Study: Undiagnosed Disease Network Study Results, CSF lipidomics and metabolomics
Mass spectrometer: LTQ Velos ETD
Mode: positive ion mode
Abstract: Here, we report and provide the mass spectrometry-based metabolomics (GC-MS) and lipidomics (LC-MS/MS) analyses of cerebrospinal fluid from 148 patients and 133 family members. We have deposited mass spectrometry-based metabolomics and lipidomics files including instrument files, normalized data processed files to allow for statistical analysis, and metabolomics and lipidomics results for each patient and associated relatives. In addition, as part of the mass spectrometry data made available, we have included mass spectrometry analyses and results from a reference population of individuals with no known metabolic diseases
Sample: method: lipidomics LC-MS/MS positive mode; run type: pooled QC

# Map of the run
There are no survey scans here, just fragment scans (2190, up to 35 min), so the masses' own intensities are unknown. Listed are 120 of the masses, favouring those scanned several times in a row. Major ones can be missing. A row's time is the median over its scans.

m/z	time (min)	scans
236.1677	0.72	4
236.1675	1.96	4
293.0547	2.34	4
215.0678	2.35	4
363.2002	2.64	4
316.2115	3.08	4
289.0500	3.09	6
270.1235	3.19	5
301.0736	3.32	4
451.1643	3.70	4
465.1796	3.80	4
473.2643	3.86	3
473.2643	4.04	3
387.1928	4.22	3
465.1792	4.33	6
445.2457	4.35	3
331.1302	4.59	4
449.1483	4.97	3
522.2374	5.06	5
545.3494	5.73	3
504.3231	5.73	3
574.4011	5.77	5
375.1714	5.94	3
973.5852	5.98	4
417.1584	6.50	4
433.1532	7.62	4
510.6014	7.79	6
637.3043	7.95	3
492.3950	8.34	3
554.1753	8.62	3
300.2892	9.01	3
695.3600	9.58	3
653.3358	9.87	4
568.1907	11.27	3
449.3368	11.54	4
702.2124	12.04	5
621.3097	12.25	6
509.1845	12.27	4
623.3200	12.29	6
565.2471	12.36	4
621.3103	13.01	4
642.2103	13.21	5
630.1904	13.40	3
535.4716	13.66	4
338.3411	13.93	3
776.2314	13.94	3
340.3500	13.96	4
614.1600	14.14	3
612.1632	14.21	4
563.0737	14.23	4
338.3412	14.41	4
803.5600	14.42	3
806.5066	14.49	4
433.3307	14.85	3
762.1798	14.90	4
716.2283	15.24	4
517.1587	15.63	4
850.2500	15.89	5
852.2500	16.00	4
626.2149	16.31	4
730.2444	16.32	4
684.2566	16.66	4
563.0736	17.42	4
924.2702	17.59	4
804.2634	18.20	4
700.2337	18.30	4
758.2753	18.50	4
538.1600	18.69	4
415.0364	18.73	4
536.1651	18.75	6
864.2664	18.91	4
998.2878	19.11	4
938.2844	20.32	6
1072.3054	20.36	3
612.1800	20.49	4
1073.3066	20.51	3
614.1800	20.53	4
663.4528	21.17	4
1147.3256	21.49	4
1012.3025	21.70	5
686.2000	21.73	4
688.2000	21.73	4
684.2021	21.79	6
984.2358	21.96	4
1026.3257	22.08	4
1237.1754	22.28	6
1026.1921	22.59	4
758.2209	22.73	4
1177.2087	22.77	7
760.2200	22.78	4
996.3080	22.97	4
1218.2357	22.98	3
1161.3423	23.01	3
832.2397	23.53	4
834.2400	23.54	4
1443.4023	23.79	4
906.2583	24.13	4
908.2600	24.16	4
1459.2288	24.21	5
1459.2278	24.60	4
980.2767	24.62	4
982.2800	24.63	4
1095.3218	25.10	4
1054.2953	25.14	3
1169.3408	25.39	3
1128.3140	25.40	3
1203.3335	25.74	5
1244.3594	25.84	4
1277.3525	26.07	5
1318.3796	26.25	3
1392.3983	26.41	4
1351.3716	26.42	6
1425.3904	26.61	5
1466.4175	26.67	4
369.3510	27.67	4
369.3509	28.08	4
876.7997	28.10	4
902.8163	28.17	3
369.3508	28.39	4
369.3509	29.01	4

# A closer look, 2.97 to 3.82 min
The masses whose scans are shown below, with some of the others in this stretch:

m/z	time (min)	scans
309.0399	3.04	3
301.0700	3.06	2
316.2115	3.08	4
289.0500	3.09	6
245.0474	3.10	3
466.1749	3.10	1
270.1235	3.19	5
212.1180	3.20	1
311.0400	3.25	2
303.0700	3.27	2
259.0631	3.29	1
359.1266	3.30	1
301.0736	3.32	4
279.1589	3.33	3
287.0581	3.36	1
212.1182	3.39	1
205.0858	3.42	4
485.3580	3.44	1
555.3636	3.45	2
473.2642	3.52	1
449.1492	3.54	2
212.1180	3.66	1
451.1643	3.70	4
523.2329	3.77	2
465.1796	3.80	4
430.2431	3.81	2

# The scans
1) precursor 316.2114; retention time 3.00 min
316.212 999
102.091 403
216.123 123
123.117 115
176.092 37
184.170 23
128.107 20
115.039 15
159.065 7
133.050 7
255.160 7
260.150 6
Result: Tentatively COC(=O)CCC(=O)OCCN1C(C)(C)CC(O)CC1(C)C (C16H29NO5, [M+H]+).
Fragment ions:
- 102.091 = C5H12NO+
- 123.117 = C9H15+
- 128.107 = C7H14NO+
- 176.092 = C7H14NO4+
- 184.170 = C11H22NO+
- 216.123 = C10H18NO4+
- 316.212 = precursor
Possible structures for C16H29NO5 [M+H]+ (probability):
- COC(=O)CCC(=O)OCCN1C(C)(C)CC(O)CC1(C)C: 61%
- C=C(CC(=O)OC)OOCCN1C(C)(C)CC(O)CC1(C)C: 7%
- COC(=O)CCC(=O)OCCN1C(C)(C)CCC(O)C1(C)C: 5%
- none of these: 27%

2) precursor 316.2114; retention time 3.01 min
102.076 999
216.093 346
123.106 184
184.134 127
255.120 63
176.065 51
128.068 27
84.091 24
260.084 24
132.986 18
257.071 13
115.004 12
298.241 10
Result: Composition C16H30NO5+; not identified further. A better scan would help confirm this.

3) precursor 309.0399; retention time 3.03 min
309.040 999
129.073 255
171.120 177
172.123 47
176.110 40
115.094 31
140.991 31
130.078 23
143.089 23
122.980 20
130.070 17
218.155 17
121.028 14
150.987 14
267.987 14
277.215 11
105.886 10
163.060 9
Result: Best ion formula, uncertain: C15H11ClN2NaO2+. This ion alone may not settle the call.

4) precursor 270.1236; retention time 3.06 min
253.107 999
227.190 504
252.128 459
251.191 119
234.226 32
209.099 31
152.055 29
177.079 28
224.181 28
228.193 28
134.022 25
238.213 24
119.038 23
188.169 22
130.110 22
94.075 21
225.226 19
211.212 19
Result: Composition C15H16N3O2+; not identified further. A better scan would help confirm this. Much of the strong signal is not assigned to this ion.

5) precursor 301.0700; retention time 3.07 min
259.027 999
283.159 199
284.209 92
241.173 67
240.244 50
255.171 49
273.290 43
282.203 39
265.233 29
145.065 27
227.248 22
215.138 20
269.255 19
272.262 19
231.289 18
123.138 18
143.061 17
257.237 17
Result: Best ion formula, uncertain: C16H13O6+.

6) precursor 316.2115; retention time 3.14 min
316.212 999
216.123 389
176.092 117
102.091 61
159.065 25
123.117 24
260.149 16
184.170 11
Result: Tentatively COC(=O)CCC(=O)OCCN1C(C)(C)CC(O)CC1(C)C (C16H29NO5, [M+H]+).
Fragment ions:
- 102.091 = C5H12NO+
- 123.117 = C9H15+
- 159.065 = C7H11O4+
- 176.092 = C7H14NO4+
- 216.123 = C10H18NO4+
- 260.149 = C12H22NO5+ loss of C4H8
- 316.212 = precursor
Possible structures for C16H29NO5 [M+H]+ (probability):
- COC(=O)CCC(=O)OCCN1C(C)(C)CC(O)CC1(C)C: 64%
- C=C(CC(=O)OC)OOCCN1C(C)(C)CC(O)CC1(C)C: 6%
- COC(=O)CCC(=O)OCCN1C(C)(C)CCC(O)C1(C)C: 3%
- none of these: 27%

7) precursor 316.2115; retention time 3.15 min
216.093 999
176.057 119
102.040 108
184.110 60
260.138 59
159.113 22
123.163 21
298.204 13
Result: Composition C16H30NO5+; not identified further. A better scan would help confirm this. Much of the strong signal is not assigned to this ion.

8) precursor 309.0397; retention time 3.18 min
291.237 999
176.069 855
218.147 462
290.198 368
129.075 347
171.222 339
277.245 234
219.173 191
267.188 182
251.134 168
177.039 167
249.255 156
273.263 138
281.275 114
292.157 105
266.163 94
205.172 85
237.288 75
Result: Best ion formula, uncertain: C15H11ClN2NaO2+. This ion alone may not settle the call.

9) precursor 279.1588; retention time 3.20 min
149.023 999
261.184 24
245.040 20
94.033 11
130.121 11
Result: Likely formula C16H22O4 ([M+H]+, ion C16H23O4+). Likely class: Benzene and substituted derivatives.
Fragment ions:
- 149.023 = C8H5O3+
Possible structures for C16H22O4 [M+H]+ (probability):
- Dibutyl phthalate, CCCCOC(=O)c1ccccc1C(=O)OCCCC: 30%
- Diisobutyl phthalate, CC(C)COC(=O)c1ccccc1C(=O)OCC(C)C: 7%
- Octyl hydrogen phthalate, CCCCCCCCOC(=O)c1ccccc1C(=O)O: 7%
- none of these: 56%

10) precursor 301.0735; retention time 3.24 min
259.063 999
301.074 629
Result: Tentatively Clobazam, CN1C(=O)CC(=O)N(c2ccccc2)c2cc(Cl)ccc21 (C16H13ClN2O2, [M+H]+). Likely class: Benzodiazepines. A better scan would help confirm this.
Fragment ions:
- 259.063 = C14H12ClN2O+ loss of C2H2O
- 301.074 = precursor
Possible structures for C16H13ClN2O2 [M+H]+ (probability):
- Clobazam, CN1C(=O)CC(=O)N(c2ccccc2)c2cc(Cl)ccc21: 68%
- none of these: 32%

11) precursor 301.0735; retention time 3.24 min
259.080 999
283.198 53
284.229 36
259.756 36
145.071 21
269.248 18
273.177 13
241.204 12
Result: Best ion formula, uncertain: C16H14ClN2O2+. A better scan would help confirm this. Much of the strong signal is not assigned to this ion.

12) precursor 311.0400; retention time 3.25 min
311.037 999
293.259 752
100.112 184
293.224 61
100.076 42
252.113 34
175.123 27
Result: By mass alone: 100.112 C6H14N+, 100.076 C5H10NO+.

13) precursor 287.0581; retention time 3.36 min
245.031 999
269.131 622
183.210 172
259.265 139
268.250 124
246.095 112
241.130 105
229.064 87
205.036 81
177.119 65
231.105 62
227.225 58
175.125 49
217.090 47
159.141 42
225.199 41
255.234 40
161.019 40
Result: Best ion formula, uncertain: C15H12ClN2O2+. A better scan would help confirm this. Much of the strong signal is not assigned to this ion.

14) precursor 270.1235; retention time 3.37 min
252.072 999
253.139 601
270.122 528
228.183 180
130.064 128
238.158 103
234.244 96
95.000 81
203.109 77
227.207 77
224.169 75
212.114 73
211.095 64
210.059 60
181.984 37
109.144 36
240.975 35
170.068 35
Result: Composition C15H16N3O2+; not identified further. A better scan would help confirm this. Much of the strong signal is not assigned to this ion.

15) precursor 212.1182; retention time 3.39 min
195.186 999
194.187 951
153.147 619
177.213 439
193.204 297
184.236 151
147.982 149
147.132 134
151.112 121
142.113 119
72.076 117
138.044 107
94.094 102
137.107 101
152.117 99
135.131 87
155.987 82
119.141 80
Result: By mass alone: 151.112 C10H15O+.

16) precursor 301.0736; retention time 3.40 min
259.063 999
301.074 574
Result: [M+H]+ of C16H13ClN2O2, probably Clobazam, CN1C(=O)CC(=O)N(c2ccccc2)c2cc(Cl)ccc21. A better scan would help confirm this.
Fragment ions:
- 259.063 = C14H12ClN2O+ loss of C2H2O
- 301.074 = precursor
Possible structures for C16H13ClN2O2 [M+H]+ (probability):
- Clobazam, CN1C(=O)CC(=O)N(c2ccccc2)c2cc(Cl)ccc21: 77%
- none of these: 23%

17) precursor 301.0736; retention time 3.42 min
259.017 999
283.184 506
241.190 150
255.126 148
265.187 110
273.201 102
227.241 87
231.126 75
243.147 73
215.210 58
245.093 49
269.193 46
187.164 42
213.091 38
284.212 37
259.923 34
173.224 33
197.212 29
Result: Best ion formula, uncertain: C16H14ClN2O2+. A better scan would help confirm this.

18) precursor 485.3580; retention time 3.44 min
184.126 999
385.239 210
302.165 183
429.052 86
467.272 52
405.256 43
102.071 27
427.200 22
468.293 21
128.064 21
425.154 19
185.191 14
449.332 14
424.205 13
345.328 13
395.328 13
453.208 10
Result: Best ion formula, uncertain: C26H49N2O6+. A better scan would help confirm this.

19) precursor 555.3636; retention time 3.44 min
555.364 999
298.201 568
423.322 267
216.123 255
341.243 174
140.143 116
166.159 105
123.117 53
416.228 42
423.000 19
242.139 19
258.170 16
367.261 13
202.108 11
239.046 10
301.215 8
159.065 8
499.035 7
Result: Likely formula C29H50N2O8 ([M+H]+, ion C29H51N2O8+). A better scan would help confirm this.
Fragment ions:
- 123.117 = C9H15+
- 140.143 = C9H18N+
- 166.159 = C11H20N+
- 216.123 = C10H18NO4+
- 298.201 = C16H28NO4+
- 341.243 = C18H33N2O4+
- 416.228 = C20H34NO8+
- 423.322 = C24H43N2O4+
- 555.364 = precursor

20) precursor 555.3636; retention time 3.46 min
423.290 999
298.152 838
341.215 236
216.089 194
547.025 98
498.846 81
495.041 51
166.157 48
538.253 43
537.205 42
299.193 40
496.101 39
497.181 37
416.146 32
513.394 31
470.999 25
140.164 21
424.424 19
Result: Likely formula C29H50N2O8 ([M+H]+, ion C29H51N2O8+). A better scan would help confirm this.
Fragment ions:
- 216.089 = C12H12N2O2+•
- 298.152 = C14H22N2O5+•
- 423.290 = C28H39O3+

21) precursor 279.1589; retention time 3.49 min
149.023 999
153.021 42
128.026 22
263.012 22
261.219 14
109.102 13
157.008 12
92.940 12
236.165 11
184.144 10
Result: Tentatively Dibutyl phthalate, CCCCOC(=O)c1ccccc1C(=O)OCCCC or a related isomer (C16H22O4, [M+H]+). Likely class: Benzene and substituted derivatives.
Fragment ions:
- 149.023 = C8H5O3+

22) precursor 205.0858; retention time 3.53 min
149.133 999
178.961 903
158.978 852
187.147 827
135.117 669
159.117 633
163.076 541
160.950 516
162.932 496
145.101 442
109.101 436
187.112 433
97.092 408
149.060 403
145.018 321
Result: Best ion formula, uncertain: C12H13O3+. A better scan would help confirm this.

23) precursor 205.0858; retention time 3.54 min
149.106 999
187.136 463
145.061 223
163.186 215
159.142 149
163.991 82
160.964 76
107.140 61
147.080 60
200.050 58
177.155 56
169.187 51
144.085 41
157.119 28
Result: Best ion formula, uncertain: C12H13O3+. A better scan would help confirm this. Much of the strong signal is not assigned to this ion.

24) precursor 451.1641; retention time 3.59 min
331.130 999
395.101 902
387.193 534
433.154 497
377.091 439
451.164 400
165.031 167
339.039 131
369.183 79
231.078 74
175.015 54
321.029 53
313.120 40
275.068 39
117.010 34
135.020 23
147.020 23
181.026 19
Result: Losses from the precursor: H2O to 433.154, C4H8 to 395.101. Candidate ion formulas, none certain: C19H33O8P2+ 0.74. Top candidate: [M+H]+ of C19H32O8P2. If C19H33O8P2+: fragments: 433.154 C19H31O7P2+, 395.101 C15H25O8P2+, 377.091 C15H23O7P2+, 369.183 C19H30O5P+, 339.039 C11H17O8P2+, 321.029 C11H15O7P2+, 231.078 C10H16O4P+, 175.015 C6H8O4P+, 165.031 C5H10O4P+.

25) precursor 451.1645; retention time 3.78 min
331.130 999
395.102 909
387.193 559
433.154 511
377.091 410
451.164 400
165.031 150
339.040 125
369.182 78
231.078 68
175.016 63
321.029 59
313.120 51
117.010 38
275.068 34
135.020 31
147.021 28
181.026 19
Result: Losses from the precursor: H2O to 433.154, C4H8 to 395.102. Candidate ion formulas, none certain: C19H33O8P2+ 0.58. Top candidate: [M+H]+ of C19H32O8P2. If C19H33O8P2+: assigned ions: 433.154 C19H31O7P2+, 395.102 C15H25O8P2+, 377.091 C15H23O7P2+, 369.182 C19H30O5P+, 339.040 C11H17O8P2+, 321.029 C11H15O7P2+, 313.120 C15H22O5P+, 231.078 C10H16O4P+, 175.016 C6H8O4P+, 165.031 C5H10O4P+.

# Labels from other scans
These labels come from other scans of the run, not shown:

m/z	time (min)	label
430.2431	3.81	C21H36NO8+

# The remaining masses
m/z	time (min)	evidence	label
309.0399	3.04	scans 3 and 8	tentatively C15H11ClN2NaO2+
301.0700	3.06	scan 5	tentatively C16H13O6+
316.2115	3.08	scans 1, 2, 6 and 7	tentatively COC(=O)CCC(=O)OCCN1C(C)(C)CC(O)CC1(C)C, C16H29NO5 [M+H]+, usually a lab contaminant
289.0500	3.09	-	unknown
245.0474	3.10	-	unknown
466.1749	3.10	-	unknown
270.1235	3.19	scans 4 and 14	probably C15H16N3O2+ (the spectrum may be mixed)
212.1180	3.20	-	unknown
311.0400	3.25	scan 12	unknown
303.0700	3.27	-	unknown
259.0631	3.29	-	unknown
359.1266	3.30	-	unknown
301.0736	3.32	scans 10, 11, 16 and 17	likely Clobazam, C16H13ClN2O2 [M+H]+
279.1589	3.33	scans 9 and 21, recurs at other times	tentatively Dibutyl phthalate or an isomer, C16H22O4 [M+H]+, usually a lab contaminant (perhaps background, or a peak's tail)
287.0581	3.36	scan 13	tentatively C15H12ClN2O2+ (the spectrum may be mixed)
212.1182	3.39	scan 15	unknown
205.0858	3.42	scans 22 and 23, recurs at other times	tentatively C12H13O3+ (perhaps background, or a peak's tail)
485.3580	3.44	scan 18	tentatively C26H49N2O6+
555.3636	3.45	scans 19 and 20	probably C29H50N2O8 [M+H]+
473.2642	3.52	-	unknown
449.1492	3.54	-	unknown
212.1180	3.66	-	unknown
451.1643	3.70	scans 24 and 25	unknown
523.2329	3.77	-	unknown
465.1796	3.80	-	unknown